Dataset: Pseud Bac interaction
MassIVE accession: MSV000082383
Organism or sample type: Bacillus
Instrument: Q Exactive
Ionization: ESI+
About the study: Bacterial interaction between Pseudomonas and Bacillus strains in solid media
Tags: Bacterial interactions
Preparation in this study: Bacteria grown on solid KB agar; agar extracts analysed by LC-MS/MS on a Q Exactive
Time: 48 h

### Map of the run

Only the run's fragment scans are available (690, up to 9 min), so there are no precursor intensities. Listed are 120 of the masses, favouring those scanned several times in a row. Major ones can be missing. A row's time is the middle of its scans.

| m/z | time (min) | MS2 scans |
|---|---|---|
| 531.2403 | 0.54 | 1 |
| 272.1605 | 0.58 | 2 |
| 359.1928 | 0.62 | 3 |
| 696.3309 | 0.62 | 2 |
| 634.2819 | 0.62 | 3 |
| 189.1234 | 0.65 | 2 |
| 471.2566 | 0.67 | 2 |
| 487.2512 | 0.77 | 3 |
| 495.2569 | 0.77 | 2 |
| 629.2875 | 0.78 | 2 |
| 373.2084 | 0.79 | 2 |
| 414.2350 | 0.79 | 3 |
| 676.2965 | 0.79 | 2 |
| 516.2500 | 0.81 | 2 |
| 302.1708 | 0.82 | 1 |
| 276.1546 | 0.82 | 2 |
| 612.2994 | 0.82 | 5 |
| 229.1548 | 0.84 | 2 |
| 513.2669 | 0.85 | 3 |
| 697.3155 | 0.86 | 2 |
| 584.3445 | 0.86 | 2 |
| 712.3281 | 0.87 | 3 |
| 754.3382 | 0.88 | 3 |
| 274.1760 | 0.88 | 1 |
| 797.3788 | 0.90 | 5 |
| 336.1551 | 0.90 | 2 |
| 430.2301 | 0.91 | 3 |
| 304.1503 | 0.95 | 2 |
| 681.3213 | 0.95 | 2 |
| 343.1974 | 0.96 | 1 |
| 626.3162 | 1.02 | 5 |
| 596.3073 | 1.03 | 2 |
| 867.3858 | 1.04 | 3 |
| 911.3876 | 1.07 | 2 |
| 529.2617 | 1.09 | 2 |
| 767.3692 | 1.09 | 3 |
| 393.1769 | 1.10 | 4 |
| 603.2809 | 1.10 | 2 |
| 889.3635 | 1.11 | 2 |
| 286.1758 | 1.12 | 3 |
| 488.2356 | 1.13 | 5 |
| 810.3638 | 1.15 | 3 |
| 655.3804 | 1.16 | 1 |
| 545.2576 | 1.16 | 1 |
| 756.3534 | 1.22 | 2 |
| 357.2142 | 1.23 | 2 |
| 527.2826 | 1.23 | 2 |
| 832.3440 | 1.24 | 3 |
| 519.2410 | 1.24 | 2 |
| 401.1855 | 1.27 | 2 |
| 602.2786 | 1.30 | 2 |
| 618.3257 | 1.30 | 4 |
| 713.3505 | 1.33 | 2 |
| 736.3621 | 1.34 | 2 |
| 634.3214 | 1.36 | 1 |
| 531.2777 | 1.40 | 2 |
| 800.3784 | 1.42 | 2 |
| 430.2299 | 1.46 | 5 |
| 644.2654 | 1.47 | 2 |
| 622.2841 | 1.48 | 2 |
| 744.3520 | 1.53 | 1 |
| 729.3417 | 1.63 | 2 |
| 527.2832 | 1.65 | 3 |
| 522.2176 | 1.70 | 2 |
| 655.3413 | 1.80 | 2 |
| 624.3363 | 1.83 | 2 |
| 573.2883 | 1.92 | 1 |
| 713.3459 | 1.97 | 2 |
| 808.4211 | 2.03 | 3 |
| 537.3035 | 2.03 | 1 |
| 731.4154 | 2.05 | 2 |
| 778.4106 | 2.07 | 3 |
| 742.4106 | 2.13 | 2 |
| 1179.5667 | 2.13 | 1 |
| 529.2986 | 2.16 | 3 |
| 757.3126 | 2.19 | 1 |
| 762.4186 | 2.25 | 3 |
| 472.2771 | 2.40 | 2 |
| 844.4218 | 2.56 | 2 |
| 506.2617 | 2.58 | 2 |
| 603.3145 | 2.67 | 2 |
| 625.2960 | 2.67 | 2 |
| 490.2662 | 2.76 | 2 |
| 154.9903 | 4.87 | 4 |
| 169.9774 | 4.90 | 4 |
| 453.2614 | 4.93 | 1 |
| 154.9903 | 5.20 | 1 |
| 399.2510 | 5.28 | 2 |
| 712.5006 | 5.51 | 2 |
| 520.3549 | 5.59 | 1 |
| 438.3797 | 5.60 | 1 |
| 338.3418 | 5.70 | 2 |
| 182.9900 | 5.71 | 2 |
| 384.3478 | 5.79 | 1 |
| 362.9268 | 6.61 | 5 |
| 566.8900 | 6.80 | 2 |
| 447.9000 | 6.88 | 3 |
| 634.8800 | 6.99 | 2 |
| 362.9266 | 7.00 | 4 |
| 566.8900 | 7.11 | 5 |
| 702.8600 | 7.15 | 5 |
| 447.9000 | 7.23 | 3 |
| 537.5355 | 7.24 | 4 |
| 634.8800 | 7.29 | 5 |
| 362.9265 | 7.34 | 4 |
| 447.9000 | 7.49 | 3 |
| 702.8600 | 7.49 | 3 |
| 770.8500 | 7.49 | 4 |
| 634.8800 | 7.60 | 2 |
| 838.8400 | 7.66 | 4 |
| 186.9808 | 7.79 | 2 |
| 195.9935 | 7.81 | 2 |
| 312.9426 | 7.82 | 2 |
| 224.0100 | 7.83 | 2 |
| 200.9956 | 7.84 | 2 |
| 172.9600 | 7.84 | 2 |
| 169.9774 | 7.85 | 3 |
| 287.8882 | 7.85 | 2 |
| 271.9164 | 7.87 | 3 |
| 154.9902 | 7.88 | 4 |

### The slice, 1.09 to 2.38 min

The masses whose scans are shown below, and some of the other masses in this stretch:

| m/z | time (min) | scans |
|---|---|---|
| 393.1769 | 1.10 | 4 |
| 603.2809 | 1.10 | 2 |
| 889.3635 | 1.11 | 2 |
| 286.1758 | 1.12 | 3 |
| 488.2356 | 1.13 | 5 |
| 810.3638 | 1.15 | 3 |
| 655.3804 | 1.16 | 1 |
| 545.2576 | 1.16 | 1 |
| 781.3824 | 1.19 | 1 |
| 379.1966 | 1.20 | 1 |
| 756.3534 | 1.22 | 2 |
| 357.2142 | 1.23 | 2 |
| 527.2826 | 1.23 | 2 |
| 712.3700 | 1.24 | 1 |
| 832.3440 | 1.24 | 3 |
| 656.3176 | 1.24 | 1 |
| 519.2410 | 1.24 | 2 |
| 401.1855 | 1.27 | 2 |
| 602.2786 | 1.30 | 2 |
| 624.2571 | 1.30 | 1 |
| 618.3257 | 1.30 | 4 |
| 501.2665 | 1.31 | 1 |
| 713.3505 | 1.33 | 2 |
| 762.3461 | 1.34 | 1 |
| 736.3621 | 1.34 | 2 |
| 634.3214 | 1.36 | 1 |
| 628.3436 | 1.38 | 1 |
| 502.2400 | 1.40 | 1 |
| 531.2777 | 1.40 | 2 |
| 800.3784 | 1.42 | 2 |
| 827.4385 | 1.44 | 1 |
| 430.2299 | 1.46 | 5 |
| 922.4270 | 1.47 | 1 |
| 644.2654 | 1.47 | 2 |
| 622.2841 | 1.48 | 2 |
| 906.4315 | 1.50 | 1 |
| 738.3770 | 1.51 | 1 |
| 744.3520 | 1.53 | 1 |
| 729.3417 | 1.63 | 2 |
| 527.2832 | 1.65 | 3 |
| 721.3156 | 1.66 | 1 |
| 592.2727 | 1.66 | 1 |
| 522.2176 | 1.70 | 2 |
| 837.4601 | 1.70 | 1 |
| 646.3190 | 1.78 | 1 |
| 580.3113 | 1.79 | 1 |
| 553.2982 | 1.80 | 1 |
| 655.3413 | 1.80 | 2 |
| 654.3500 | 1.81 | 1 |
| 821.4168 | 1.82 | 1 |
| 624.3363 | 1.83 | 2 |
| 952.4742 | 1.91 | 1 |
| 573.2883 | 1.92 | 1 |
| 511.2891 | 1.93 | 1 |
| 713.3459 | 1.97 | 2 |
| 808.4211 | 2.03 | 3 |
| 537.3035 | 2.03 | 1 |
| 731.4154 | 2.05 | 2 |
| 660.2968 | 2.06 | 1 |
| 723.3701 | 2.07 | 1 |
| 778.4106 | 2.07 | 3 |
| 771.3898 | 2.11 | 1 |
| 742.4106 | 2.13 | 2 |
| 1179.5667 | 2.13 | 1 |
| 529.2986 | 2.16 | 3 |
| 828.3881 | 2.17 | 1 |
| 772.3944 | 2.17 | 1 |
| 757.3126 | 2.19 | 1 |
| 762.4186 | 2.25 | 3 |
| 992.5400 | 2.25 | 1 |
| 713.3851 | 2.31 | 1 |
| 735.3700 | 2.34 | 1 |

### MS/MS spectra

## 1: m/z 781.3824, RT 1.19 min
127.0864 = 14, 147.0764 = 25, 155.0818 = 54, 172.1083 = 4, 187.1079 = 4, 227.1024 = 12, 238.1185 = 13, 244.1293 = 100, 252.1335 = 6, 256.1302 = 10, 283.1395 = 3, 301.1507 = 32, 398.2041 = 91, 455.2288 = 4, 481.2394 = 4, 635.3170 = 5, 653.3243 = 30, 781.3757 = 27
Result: Small ions: 147.0764 C5H11N2O3+. No formula scored well. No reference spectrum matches.

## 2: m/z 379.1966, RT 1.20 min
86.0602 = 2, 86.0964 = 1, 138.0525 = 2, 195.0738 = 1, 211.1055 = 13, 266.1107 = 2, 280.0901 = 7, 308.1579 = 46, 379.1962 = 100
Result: Ion formula probably C16H28N4NaO5+. Confidence 0.66.
Peaks: 86.0602 C4H8NO+ | 211.1055 C8H16N2NaO3+ (C8H12N2O2 lost) | 280.0901 C10H15N3NaO5+ (C6H13N lost) | 308.1579 C13H23N3NaO4+ (C3H5NO lost) | 379.1962 C16H28N4NaO5+ (precursor)

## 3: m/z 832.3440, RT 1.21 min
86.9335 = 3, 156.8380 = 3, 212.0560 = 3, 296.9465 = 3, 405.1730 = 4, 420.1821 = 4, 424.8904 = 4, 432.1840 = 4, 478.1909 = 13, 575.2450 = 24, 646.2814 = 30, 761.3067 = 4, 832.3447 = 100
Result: Ion formula probably C34H51N9NaO14+. Another ion of the same compound would help confirm this. Confidence 0.73.
Peaks: 761.3067 C31H46N8NaO13+ (C3H5NO lost) | 832.3447 C34H51N9NaO14+ (precursor)

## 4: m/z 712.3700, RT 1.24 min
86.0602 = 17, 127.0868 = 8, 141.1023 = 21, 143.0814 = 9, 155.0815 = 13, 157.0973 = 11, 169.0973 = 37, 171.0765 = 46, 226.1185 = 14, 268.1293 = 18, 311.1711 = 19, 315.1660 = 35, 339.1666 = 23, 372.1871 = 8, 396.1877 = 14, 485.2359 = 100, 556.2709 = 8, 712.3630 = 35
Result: Small ions: 169.0973 C8H13N2O2+, 157.0973 C7H13N2O2+, 143.0814 C6H11N2O2+, 141.1023 C7H13N2O+, 86.0602 C4H8NO+. No formula scored well. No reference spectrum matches.

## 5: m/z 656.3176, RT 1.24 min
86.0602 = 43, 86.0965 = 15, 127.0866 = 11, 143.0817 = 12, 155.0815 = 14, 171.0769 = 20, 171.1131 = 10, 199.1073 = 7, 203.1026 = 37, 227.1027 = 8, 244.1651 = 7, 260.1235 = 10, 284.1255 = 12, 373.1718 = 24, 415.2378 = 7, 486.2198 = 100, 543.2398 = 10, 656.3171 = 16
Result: Small ions: 171.1131 C8H15N2O2+, 143.0817 C6H11N2O2+, 86.0965 C5H12N+, 86.0602 C4H8NO+. Tentative formulas, best first: C34H46N3O10+, score 0.09. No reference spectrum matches.

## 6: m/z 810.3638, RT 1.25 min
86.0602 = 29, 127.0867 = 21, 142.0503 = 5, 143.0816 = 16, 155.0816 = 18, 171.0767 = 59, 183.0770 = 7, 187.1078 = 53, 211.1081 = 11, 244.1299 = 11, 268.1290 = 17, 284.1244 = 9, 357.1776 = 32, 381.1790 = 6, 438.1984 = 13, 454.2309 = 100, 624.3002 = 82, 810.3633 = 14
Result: Likely formula C34H51N9O14 ([M+H]+, ion C34H52N9O14+). Confidence 0.76.
Peaks: 86.0602 C4H8NO+ | 142.0503 C6H8NO3+ | 143.0816 C6H11N2O2+ | 183.0770 C8H11N2O3+ | 187.1078 C8H15N2O3+ | 211.1081 C10H15N2O3+ | 268.1290 C12H18N3O4+ | 284.1244 C12H18N3O5+ | 381.1790 C18H21N8O2+ | 810.3633 C34H52N9O14+ (precursor)
Structure candidates for C34H51N9O14 [M+H]+, most likely first: CC(NC(=O)C1CCCN1C(=O)CNC(=O)C1CC(O)CN1C(=O)C1CCCN1C(=O)CNC(=O)C1CC(O)CN1C(=O)C(CCC(=O)O)NC(=O)CN)C(=O)O (in silico) (14%) | not listed (86%)

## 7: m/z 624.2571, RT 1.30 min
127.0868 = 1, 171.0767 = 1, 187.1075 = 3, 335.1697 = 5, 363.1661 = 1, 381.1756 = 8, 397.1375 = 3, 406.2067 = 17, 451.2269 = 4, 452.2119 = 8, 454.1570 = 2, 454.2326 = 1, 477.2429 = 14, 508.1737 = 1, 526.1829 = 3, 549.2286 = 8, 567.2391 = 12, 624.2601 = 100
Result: Ion formula probably C24H39N7NaO11+. Confidence 0.64.
Peaks: 187.1075 C8H15N2O3+ | 397.1375 C19H22N2NaO6+ | 549.2286 C22H34N6NaO9+ (C2H5NO2 lost) | 624.2601 C24H39N7NaO11+ (precursor)

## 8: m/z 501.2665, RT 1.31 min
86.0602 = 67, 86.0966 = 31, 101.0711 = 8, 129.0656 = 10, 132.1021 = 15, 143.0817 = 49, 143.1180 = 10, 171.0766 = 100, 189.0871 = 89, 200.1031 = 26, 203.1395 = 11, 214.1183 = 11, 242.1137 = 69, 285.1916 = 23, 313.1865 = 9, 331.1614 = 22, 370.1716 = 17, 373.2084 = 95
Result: Ion formula probably C21H37N6O8+. This scan alone may not settle the call. Confidence 0.73.
Peaks: 86.0602 C4H8NO+ | 86.0966 C5H12N+ | 101.0711 C4H9N2O+ | 129.0656 C5H9N2O2+ | 132.1021 C6H14NO2+ | 143.0817 C6H11N2O2+ | 143.1180 C7H15N2O+ | 189.0871 C7H13N2O4+ | 200.1031 C8H14N3O3+ | 203.1395 C9H19N2O3+ | 214.1183 C9H16N3O3+ | 242.1137 C10H16N3O4+ | 285.1916 C13H25N4O3+ | 331.1614 C13H23N4O6+ (C8H14N2O2 lost) | 370.1716 C15H24N5O6+ (C6H13NO2 lost) | 373.2084 C16H29N4O6+ (C5H8N2O2 lost)

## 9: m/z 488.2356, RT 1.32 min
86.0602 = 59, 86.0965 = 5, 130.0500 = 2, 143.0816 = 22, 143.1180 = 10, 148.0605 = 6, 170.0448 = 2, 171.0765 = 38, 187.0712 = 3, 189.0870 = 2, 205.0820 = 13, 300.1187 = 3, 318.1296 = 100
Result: [M+H]+ of C20H33N5O9; a weak lead is CC(C)CC(NC(=O)CN)C(=O)N1CC(O)CC1C(=O)NCC(=O)NC(CCC(=O)O)C(=O)O or something close to it. Confidence 0.52. Likely class: Carboxylic acids and derivatives.
Peaks: 86.0602 C4H8NO+ | 86.0965 C5H12N+ | 143.0816 C6H11N2O2+ | 143.1180 C7H15N2O+ | 148.0605 C5H10NO4+ | 205.0820 C7H13N2O5+ | 318.1296 C12H20N3O7+ (C8H14N2O2 lost)
Structure candidates for C20H33N5O9 [M+H]+, most likely first: CC(C)CC(NC(=O)CN)C(=O)N1CC(O)CC1C(=O)NCC(=O)NC(CCC(=O)O)C(=O)O (41%) | CCC(C)C(NC(=O)CN)C(=O)N1CC(O)CC1C(=O)NCC(=O)NC(CCC(=O)O)C(=O)O (in silico) (4%) | not listed (55%)

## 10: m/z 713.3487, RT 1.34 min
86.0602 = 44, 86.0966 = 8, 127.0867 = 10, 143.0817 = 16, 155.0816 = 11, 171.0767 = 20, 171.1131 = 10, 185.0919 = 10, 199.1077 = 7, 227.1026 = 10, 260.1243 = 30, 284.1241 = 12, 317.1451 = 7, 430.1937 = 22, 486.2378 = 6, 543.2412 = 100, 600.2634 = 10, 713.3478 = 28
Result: Small ions: 171.1131 C8H15N2O2+, 143.0817 C6H11N2O2+, 86.0966 C5H12N+, 86.0602 C4H8NO+. No formula scored well. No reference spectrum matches.

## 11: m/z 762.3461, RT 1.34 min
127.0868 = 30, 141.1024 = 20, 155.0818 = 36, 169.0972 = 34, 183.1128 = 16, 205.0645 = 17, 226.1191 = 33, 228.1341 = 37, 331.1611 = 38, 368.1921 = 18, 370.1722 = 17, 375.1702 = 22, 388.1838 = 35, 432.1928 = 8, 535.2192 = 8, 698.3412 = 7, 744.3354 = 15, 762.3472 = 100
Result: Ion formula probably C30H52N9O12S+. Confidence 0.63.
Peaks: 141.1024 C7H13N2O+ | 228.1341 C10H18N3O3+ | 744.3354 C30H50N9O11S+ (H2O lost) | 762.3472 C30H52N9O12S+ (precursor)

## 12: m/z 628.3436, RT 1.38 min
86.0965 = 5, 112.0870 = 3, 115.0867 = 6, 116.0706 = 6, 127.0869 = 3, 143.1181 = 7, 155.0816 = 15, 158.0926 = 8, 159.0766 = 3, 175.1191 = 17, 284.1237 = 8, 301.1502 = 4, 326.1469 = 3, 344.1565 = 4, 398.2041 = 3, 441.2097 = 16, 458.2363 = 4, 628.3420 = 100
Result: Likely formula C26H45N9O9 ([M+H]+, ion C26H46N9O9+). Confidence 0.87. Likely class: Polypeptides.
Peaks: 86.0965 C5H12N+ | 112.0870 C5H10N3+ | 115.0867 C5H11N2O+ | 116.0706 C5H10NO2+ | 143.1181 C7H15N2O+ | 158.0926 C6H12N3O2+ | 159.0766 C6H11N2O3+ | 175.1191 C6H15N4O2+ | 284.1237 C12H18N3O5+ | 344.1565 C13H22N5O6+ | 398.2041 C17H28N5O6+ | 441.2097 C18H29N6O7+ (C8H17N3O2 lost) | 458.2363 C18H32N7O7+ (C8H14N2O2 lost) | 628.3420 C26H46N9O9+ (precursor)

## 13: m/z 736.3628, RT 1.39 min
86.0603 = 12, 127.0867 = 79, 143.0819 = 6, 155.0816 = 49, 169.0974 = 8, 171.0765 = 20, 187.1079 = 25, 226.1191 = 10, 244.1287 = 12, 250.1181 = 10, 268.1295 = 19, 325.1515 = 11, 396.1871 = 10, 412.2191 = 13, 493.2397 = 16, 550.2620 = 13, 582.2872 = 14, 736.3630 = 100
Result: Likely formula C32H49N9O11 ([M+H]+, ion C32H50N9O11+). Confidence 0.78.
Peaks: 86.0603 C4H8NO+ | 143.0819 C6H11N2O2+ | 169.0974 C8H13N2O2+ | 187.1079 C8H15N2O3+ | 226.1191 C10H16N3O3+ | 244.1287 C10H18N3O4+ | 250.1181 C12H16N3O3+ | 268.1295 C12H18N3O4+ | 550.2620 C24H36N7O8+ (C8H14N2O3 lost) | 582.2872 C25H40N7O9+ (C7H10N2O2 lost) | 736.3630 C32H50N9O11+ (precursor)
Structure candidates for C32H49N9O11 [M+H]+, most likely first: CC(NC(=O)C1CCCN1C(=O)CNC(=O)C(C)NC(=O)C1CCCN1C(=O)CNC(=O)C1CC(O)CN1C(=O)C1CCCN1C(=O)CN)C(=O)O (in silico) (16%) | not listed (84%)

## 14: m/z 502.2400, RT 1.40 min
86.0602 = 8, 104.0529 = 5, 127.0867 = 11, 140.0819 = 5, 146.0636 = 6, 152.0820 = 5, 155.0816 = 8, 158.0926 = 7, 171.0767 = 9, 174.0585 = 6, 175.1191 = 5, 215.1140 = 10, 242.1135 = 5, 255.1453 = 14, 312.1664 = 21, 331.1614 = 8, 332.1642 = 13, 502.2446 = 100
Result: Small ions: 158.0926 C6H12N3O2+, 152.0820 C7H10N3O+, 140.0819 C6H10N3O+, 86.0602 C4H8NO+. No formula scored well. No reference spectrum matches.

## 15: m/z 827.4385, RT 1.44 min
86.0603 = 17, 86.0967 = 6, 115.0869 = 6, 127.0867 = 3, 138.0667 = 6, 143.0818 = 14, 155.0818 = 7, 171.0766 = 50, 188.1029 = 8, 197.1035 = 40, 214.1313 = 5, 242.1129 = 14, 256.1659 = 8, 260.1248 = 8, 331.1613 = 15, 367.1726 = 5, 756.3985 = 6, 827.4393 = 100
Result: Small ions: 143.0818 C6H11N2O2+, 115.0869 C5H11N2O+, 86.0967 C5H12N+, 86.0603 C4H8NO+. No formula scored well. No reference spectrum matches.

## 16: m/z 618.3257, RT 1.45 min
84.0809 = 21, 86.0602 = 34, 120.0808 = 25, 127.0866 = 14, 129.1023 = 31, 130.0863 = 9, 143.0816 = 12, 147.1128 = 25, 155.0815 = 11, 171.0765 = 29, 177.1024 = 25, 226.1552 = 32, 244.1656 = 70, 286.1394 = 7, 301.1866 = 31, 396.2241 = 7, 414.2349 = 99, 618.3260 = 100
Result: Likely NCCCCC(NC(=O)C1CCCN1C(=O)CNC(=O)C1CC(O)CN1C(=O)C(Cc1ccccc1)NC(=O)CN)C(=O)O or a close isomer (C29H43N7O8, [M+H]+). Confidence 0.75. Likely class: Carboxylic acids and derivatives.
Peaks: 84.0809 C5H10N+ | 86.0602 C4H8NO+ | 120.0808 C8H10N+ | 129.1023 C6H13N2O+ | 130.0863 C6H12NO2+ | 143.0816 C6H11N2O2+ | 147.1128 C6H15N2O2+ | 177.1024 C10H13N2O+ | 226.1552 C11H20N3O2+ | 244.1656 C11H22N3O3+ | 286.1394 C12H20N3O5+ | 301.1866 C13H25N4O4+ | 396.2241 C18H30N5O5+ | 414.2349 C18H32N5O6+ | 618.3260 C29H44N7O8+ (precursor)

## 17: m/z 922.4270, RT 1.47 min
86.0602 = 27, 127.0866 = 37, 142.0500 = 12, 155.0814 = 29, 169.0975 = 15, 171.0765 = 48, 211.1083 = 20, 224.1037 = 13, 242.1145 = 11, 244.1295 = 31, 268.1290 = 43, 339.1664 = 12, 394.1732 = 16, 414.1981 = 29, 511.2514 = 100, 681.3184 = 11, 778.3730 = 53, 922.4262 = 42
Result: Likely formula C39H59N11O15 ([M+H]+, ion C39H60N11O15+). Confidence 0.75.
Peaks: 86.0602 C4H8NO+ | 142.0500 C6H8NO3+ | 169.0975 C8H13N2O2+ | 211.1083 C10H15N2O3+ | 224.1037 C10H14N3O3+ | 244.1295 C10H18N3O4+ | 268.1290 C12H18N3O4+ | 778.3730 C34H52N9O12+ (C5H8N2O3 lost) | 922.4262 C39H60N11O15+ (precursor)
Structure candidates for C39H59N11O15 [M+H]+, most likely first: CC(NC(=O)C1CCCN1C(=O)CNC(=O)C1CC(O)CN1C(=O)C1CCCN1C(=O)CNC(=O)C1CC(O)CN1C(=O)C1CCCN1C(=O)CNC(=O)C(N)CO)C(=O)NCC(=O)O (in silico) (10%) | not listed (90%)

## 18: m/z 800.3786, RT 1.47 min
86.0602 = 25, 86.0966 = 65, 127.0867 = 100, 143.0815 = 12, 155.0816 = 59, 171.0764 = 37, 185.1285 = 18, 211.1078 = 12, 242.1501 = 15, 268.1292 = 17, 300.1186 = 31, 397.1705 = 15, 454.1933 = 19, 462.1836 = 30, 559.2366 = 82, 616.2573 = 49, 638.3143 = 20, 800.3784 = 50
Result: Likely formula C33H53N9O14 ([M+H]+, ion C33H54N9O14+). Confidence 0.78. Likely class: Polypeptides.
Peaks: 86.0602 C4H8NO+ | 86.0966 C5H12N+ | 143.0815 C6H11N2O2+ | 185.1285 C9H17N2O2+ | 211.1078 C10H15N2O3+ | 242.1501 C11H20N3O3+ | 268.1292 C12H18N3O4+ | 300.1186 C12H18N3O6+ | 559.2366 C22H35N6O11+ | 616.2573 C24H38N7O12+ (C9H16N2O2 lost) | 800.3784 C33H54N9O14+ (precursor)

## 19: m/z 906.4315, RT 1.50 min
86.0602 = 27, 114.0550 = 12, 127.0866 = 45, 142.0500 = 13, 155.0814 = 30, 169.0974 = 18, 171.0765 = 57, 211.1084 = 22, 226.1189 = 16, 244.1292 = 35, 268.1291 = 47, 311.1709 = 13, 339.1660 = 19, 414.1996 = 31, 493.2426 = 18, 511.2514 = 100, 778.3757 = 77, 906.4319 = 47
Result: Ion formula probably C39H60N11O14+. Confidence 0.52.
Peaks: 86.0602 C4H8NO+ | 114.0550 C5H8NO2+ | 142.0500 C6H8NO3+ | 169.0974 C8H13N2O2+ | 211.1084 C10H15N2O3+ | 226.1189 C10H16N3O3+ | 244.1292 C10H18N3O4+ | 268.1291 C12H18N3O4+ | 906.4319 C39H60N11O14+ (precursor)

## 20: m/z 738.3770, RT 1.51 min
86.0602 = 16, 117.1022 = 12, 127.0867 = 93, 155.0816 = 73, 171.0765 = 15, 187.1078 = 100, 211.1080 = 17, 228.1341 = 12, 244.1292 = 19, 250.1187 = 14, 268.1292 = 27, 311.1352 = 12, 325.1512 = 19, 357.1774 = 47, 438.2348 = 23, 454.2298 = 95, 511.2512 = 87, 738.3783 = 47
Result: Likely formula C32H51N9O11 ([M+H]+, ion C32H52N9O11+). Confidence 0.75.
Peaks: 86.0602 C4H8NO+ | 117.1022 C5H13N2O+ | 187.1078 C8H15N2O3+ | 211.1080 C10H15N2O3+ | 228.1341 C10H18N3O3+ | 244.1292 C10H18N3O4+ | 250.1187 C12H16N3O3+ | 268.1292 C12H18N3O4+ | 311.1352 C13H19N4O5+ | 511.2512 C22H35N6O8+ | 738.3783 C32H52N9O11+ (precursor)

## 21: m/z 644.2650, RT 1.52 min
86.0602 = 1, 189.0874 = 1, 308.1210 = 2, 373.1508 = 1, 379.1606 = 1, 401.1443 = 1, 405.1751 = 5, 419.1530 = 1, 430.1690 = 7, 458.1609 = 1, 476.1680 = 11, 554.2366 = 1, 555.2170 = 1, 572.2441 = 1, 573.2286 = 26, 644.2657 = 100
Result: Likely formula C27H39N7O10 ([M+Na]+, ion C27H39N7NaO10+). Confidence 0.88. Likely class: Polypeptides. Another ion of the same compound would help confirm this.
Peaks: 458.1609 C14H25N7NaO9+ (C13H14O lost) | 644.2657 C27H39N7NaO10+ (precursor)

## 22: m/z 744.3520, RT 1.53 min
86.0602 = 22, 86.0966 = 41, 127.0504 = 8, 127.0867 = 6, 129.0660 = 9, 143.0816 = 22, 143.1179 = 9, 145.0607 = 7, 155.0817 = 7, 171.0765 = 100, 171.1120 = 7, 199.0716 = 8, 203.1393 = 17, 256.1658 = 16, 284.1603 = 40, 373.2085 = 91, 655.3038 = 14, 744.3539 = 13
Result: Ion formula probably C30H50N9O13+. Confidence 0.58.
Peaks: 86.0602 C4H8NO+ | 86.0966 C5H12N+ | 127.0504 C5H7N2O2+ | 129.0660 C5H9N2O2+ | 143.0816 C6H11N2O2+ | 143.1179 C7H15N2O+ | 145.0607 C5H9N2O3+ | 171.1120 C8H15N2O2+ | 199.0716 C8H11N2O4+ | 203.1393 C9H19N2O3+ | 256.1658 C12H22N3O3+ | 284.1603 C13H22N3O4+ | 655.3038 C27H43N8O11+ (C3H7NO2 lost) | 744.3539 C30H50N9O13+ (precursor)

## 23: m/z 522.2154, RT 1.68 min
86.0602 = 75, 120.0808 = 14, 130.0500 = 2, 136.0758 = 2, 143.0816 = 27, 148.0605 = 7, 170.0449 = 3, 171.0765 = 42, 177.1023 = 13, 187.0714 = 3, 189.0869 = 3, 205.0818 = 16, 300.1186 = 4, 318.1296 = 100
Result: Small ions: 148.0605 C5H10NO4+, 143.0816 C6H11N2O2+, 120.0808 C8H10N+, 86.0602 C4H8NO+. No formula scored well. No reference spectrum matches.

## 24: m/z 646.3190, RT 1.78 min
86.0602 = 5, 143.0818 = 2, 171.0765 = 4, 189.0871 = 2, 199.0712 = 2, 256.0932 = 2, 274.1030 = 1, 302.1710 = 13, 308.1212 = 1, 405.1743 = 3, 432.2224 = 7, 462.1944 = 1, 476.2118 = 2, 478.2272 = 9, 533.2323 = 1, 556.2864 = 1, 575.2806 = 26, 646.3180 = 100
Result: Ion formula probably C28H45N7NaO9+. Another ion of the same compound would help confirm this. Confidence 0.66.
Peaks: 86.0602 C4H8NO+ | 143.0818 C6H11N2O2+ | 189.0871 C7H13N2O4+ | 256.0932 C10H14N3O5+ | 533.2323 C22H34N6NaO8+ (C6H11NO lost) | 646.3180 C28H45N7NaO9+ (precursor)

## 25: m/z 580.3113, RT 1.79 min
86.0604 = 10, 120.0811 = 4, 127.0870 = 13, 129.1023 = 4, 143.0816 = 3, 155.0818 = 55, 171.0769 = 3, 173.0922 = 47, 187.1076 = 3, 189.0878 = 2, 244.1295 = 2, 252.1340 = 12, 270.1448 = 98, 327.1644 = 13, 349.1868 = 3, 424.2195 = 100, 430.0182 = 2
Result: Small ions: 173.0922 C7H13N2O3+, 86.0604 C4H8NO+. No formula scored well. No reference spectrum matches.

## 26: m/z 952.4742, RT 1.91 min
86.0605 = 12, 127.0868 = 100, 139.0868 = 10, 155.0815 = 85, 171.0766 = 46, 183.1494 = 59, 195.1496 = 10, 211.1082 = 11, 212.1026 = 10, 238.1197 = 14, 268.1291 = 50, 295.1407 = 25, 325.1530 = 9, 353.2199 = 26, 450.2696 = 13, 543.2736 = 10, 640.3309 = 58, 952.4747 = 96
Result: Small ions: 139.0868 C7H11N2O+, 86.0605 C4H8NO+. No formula scored well. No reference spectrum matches.

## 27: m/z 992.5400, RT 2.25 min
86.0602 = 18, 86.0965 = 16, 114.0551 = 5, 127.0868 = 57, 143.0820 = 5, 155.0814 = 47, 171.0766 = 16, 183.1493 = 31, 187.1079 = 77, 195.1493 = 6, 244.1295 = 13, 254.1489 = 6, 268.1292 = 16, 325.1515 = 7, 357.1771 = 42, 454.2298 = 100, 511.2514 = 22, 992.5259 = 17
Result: Small ions: 143.0820 C6H11N2O2+, 114.0551 C5H8NO2+, 86.0965 C5H12N+, 86.0602 C4H8NO+. Commonly read as 86.0965 (leucine or isoleucine immonium), though other structures fit. No formula scored well. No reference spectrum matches.

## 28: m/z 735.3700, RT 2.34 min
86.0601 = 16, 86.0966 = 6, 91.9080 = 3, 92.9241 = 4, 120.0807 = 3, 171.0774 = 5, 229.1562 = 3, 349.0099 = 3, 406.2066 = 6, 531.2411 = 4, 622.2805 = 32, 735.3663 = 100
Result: Small ions: 120.0807 C8H10N+, 86.0966 C5H12N+, 86.0601 C4H8NO+. Commonly read as 86.0966 (leucine or isoleucine immonium), though other structures fit. No formula scored well. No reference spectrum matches.

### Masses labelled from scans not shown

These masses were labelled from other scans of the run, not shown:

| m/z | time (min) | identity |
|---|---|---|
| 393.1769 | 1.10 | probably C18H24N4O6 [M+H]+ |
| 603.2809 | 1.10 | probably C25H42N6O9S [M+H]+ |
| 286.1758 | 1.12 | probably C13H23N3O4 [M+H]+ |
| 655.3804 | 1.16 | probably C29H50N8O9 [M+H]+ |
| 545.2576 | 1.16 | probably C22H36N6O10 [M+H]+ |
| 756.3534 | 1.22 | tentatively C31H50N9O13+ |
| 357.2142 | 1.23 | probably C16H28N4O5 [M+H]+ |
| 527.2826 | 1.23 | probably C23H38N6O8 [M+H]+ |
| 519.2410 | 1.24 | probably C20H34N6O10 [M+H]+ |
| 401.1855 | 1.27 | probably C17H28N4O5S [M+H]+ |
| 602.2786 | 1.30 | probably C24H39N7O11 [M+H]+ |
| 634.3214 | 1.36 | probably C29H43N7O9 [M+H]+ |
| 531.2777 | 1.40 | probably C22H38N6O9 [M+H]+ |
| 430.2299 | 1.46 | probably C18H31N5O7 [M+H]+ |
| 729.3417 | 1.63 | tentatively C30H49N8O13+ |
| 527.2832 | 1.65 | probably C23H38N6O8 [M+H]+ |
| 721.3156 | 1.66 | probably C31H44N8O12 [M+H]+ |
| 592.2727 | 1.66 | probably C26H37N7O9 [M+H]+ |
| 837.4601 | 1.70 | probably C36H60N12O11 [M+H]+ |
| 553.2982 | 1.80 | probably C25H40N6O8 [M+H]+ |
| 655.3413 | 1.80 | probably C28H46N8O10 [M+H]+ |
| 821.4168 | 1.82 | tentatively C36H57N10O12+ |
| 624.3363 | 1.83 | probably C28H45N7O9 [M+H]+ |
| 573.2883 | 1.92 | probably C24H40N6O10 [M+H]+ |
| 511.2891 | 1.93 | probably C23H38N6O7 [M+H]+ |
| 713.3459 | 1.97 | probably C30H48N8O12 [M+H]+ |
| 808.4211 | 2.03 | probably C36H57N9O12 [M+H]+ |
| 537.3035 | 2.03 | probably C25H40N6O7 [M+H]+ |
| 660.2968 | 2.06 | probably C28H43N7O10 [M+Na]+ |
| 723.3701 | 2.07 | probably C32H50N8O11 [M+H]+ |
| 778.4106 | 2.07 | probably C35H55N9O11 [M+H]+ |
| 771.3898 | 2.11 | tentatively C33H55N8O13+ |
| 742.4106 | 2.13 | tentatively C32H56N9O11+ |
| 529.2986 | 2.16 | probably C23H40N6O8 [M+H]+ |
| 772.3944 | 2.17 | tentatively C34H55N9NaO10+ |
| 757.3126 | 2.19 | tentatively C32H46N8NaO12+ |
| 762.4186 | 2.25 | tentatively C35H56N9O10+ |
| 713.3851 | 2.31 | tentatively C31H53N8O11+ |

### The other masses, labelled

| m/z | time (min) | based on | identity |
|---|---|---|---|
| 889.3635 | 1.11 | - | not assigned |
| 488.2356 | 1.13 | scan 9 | tentatively CC(C)CC(NC(=O)CN)C(=O)N1CC(O)CC1C(=O)NCC(=O)NC(CCC(=O)O)C(=O)O or an isomer, C20H33N5O9 [M+H]+ |
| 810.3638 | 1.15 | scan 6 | probably C34H51N9O14 [M+H]+ |
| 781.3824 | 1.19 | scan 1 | not assigned |
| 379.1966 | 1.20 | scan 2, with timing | probably [M+Na]+ of the molecule that gives 357.2142 (C16H28N4O5) |
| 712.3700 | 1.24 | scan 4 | not assigned |
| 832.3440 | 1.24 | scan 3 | tentatively C34H51N9NaO14+ |
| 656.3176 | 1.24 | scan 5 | not assigned |
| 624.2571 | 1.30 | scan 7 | tentatively C24H39N7NaO11+ |
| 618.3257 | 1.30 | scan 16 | likely NCCCCC(NC(=O)C1CCCN1C(=O)CNC(=O)C1CC(O)CN1C(=O)C(Cc1ccccc1)NC(=O)CN)C(=O)O or an isomer, C29H43N7O8 [M+H]+ |
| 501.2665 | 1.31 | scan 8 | tentatively C21H37N6O8+ |
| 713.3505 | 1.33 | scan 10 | not assigned |
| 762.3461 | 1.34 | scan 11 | tentatively C30H52N9O12S+ |
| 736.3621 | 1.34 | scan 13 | probably C32H49N9O11 [M+H]+ |
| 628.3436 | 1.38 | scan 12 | probably C26H45N9O9 [M+H]+ |
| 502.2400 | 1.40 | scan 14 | not assigned |
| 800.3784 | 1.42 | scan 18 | probably C33H53N9O14 [M+H]+ |
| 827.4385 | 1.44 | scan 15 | not assigned |
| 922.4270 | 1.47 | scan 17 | probably C39H59N11O15 [M+H]+ |
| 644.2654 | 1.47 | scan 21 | probably C27H39N7O10 [M+Na]+ |
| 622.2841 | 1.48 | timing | probably [M+H]+ of the molecule that gives 644.2654 (C27H39N7O10) |
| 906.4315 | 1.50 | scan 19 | tentatively C39H60N11O14+ |
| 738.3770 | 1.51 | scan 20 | probably C32H51N9O11 [M+H]+ |
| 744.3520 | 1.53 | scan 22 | tentatively C30H50N9O13+ |
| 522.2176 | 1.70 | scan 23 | not assigned |
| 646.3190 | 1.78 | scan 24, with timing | probably [M+Na]+ of the molecule that gives 624.3363 (C28H45N7O9) |
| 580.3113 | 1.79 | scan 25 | not assigned |
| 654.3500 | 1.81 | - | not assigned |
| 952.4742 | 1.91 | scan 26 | not assigned |
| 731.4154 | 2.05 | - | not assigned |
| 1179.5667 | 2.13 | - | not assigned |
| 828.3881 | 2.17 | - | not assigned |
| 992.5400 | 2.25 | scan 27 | not assigned |
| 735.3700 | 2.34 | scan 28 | not assigned |

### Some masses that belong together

- At 1.23 min, 2 masses probably come from one molecule, C16H28N4O5: 357.2142 [M+H]+ and 379.1966 [M+Na]+.
- At 1.47 min, 2 masses probably come from one molecule, C27H39N7O10: 644.2654 [M+Na]+ and 622.2841 [M+H]+.
- At 1.83 min, 2 masses probably come from one molecule, C28H45N7O9: 624.3363 [M+H]+ and 646.3190 [M+Na]+.